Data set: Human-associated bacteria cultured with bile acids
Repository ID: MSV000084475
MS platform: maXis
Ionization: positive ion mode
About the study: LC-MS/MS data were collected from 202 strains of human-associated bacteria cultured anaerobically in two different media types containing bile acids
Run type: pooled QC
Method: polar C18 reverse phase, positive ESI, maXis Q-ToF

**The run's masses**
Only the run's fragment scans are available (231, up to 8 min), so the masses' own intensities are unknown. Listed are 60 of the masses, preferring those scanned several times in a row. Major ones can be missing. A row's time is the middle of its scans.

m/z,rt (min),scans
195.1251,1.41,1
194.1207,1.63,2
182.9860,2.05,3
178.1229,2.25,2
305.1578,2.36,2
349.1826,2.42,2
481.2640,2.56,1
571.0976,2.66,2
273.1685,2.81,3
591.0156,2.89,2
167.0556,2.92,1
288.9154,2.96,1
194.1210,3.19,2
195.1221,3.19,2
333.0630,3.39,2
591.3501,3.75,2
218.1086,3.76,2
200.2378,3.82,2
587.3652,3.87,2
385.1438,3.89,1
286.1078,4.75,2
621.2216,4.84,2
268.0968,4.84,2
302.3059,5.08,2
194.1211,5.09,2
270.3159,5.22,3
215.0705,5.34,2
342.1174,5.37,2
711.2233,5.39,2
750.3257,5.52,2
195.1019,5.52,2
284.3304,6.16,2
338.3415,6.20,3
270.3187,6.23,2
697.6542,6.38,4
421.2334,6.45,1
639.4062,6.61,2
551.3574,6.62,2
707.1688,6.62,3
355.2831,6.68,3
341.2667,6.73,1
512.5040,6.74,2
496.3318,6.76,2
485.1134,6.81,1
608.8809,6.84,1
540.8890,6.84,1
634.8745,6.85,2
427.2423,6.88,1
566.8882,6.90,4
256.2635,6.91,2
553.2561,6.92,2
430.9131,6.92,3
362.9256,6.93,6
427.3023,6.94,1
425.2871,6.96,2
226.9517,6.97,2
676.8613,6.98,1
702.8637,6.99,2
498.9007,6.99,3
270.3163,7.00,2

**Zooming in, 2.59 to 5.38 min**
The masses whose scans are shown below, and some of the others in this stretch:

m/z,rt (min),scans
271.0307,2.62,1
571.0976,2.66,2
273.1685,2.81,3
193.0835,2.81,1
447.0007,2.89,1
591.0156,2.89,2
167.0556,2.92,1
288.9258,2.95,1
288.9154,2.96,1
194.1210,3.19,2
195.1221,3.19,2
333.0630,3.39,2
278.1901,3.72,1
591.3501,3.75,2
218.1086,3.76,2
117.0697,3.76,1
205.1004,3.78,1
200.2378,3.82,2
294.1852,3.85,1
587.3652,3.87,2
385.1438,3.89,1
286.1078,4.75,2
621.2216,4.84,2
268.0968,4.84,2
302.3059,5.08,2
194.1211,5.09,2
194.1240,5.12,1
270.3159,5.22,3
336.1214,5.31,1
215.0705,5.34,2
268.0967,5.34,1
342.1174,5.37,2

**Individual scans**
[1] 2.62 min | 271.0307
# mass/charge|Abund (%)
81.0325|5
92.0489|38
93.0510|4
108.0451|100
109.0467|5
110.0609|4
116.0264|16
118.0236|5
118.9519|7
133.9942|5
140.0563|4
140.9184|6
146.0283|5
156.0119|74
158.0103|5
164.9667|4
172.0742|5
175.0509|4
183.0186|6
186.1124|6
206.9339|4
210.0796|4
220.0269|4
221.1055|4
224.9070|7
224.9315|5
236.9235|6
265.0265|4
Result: [M+H]+ of C9H10N4O2S2; best candidate, uncertain: sulfamethizole, Cc1nnc(NS(=O)(=O)c2ccc(N)cc2)s1. Likely class: Benzene and substituted derivatives. This scan alone may not settle the call.
Annotated peaks: m/z 92.0489 C6H6N+; m/z 108.0451 C6H6NO+; m/z 156.0119 C6H6NO2S+
Ranked candidates for C9H10N4O2S2 [M+H]+: sulfamethizole, Cc1nnc(NS(=O)(=O)c2ccc(N)cc2)s1 0.51; not listed 0.49

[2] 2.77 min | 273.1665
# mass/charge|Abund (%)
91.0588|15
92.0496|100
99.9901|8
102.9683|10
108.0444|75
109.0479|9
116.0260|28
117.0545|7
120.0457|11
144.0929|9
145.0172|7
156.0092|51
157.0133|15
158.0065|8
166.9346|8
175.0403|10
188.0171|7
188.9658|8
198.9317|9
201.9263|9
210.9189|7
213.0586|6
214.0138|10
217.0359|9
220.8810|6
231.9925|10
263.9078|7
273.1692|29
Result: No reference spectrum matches. No confident formula.

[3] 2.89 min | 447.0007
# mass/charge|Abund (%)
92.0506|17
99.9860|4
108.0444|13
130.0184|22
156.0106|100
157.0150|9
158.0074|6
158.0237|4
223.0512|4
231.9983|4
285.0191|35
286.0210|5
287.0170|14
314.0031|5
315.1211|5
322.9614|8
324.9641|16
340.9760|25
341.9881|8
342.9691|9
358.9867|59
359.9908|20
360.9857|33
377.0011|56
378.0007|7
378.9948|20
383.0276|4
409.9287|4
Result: Likely metal adduct ion.

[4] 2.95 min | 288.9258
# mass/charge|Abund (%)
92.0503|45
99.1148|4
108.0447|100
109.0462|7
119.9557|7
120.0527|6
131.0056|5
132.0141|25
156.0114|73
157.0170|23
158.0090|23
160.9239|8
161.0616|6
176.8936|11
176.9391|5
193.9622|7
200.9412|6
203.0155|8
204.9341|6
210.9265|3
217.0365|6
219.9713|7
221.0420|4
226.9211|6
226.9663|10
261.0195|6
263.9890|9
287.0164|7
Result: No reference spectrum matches. No confident formula.

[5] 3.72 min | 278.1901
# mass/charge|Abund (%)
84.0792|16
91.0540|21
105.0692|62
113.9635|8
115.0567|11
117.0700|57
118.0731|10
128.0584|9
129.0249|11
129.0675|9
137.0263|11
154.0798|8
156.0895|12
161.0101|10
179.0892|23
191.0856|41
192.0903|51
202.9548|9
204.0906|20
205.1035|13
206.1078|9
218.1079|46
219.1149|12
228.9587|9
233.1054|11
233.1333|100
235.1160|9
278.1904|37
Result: Ion formula C20H24N+; adduct and structure open. Likely class: Dibenzocycloheptenes. This scan alone may not settle the call.
Annotated peaks: m/z 91.0540 C7H7+; m/z 105.0692 C8H9+; m/z 117.0700 C9H9+; m/z 191.0856 C15H11+ loss of C5H13N; m/z 218.1079 C17H14+•; m/z 233.1333 C18H17+ loss of C2H7N; m/z 278.1904 precursor

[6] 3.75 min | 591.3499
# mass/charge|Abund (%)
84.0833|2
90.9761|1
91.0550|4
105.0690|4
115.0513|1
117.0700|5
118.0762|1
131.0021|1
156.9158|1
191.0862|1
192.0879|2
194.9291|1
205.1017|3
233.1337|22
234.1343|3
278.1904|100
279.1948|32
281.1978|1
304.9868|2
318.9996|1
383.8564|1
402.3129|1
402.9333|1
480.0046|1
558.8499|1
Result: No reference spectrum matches. Formula candidates: C29H55N2O6S2+ 0.13.

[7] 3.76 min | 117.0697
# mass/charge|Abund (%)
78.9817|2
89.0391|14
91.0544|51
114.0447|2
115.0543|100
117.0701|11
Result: Ion formula C9H9+; adduct and structure open.

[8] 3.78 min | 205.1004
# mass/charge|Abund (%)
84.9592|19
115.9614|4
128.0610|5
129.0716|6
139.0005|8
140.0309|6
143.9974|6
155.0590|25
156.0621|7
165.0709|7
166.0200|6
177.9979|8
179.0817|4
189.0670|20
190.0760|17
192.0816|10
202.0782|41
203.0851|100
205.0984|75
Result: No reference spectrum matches. Formula candidates: C16H13+ 0.39.

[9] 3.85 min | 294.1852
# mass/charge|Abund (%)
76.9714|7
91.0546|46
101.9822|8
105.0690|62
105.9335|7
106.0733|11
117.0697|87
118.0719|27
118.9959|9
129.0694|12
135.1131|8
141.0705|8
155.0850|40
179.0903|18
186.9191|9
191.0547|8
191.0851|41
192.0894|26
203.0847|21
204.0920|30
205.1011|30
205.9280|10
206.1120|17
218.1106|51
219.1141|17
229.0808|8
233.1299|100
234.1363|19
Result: Ion formula C20H24NO+; adduct and structure open. This scan alone may not settle the call.

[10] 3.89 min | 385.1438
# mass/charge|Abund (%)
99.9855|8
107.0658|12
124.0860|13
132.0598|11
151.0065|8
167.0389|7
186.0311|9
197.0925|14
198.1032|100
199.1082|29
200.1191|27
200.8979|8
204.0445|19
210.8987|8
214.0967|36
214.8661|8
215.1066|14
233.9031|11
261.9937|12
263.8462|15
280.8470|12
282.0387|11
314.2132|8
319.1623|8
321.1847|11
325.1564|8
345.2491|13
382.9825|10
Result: Ion formula probably C18H21N6O2S+.
Annotated peaks: m/z 99.9855 C3H2NOS+; m/z 124.0860 C6H10N3+; m/z 132.0598 C4H10N3S+; m/z 151.0065 C5H3N4S+; m/z 167.0389 C6H7N4S+; m/z 198.1032 C12H12N3+; m/z 200.1191 C12H14N3+; m/z 214.0967 C12H12N3O+

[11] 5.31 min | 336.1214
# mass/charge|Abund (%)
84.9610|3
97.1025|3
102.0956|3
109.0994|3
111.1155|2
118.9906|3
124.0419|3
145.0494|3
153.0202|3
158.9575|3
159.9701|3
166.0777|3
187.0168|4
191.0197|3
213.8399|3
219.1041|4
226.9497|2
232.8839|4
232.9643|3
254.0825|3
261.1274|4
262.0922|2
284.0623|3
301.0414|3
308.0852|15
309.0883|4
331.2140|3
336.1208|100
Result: Ion formula probably C18H19NNaO4+. This scan alone may not settle the call.

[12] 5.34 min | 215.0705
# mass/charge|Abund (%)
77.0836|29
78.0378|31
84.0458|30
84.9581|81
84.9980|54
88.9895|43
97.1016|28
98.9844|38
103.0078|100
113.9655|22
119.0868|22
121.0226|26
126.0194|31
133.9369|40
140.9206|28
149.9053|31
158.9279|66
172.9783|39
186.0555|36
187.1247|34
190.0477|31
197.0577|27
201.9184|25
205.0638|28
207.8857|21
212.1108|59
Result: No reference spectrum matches. No confident formula.

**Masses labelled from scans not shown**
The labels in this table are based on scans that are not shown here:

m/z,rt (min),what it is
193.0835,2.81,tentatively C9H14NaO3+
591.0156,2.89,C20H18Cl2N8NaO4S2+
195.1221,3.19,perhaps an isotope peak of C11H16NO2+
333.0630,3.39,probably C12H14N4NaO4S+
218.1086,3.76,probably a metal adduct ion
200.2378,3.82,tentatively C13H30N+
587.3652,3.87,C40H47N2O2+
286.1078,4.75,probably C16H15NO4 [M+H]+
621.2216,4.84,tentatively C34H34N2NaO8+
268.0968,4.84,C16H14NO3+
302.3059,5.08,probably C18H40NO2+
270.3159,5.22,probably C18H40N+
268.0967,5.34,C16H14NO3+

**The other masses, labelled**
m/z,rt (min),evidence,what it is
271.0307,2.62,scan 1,"tentatively sulfamethizole, C9H10N4O2S2 [M+H]+, often an added standard"
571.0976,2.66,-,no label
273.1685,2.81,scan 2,no label
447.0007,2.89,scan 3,probably a metal adduct ion
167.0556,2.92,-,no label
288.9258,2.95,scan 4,no label
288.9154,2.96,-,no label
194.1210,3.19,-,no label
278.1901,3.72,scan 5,probably C20H24N+
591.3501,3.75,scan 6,no label
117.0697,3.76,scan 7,probably C9H9+
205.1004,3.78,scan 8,no label
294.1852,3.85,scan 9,probably C20H24NO+
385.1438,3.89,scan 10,tentatively C18H21N6O2S+
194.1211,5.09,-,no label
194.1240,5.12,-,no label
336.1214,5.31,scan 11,tentatively C18H19NNaO4+
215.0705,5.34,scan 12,no label
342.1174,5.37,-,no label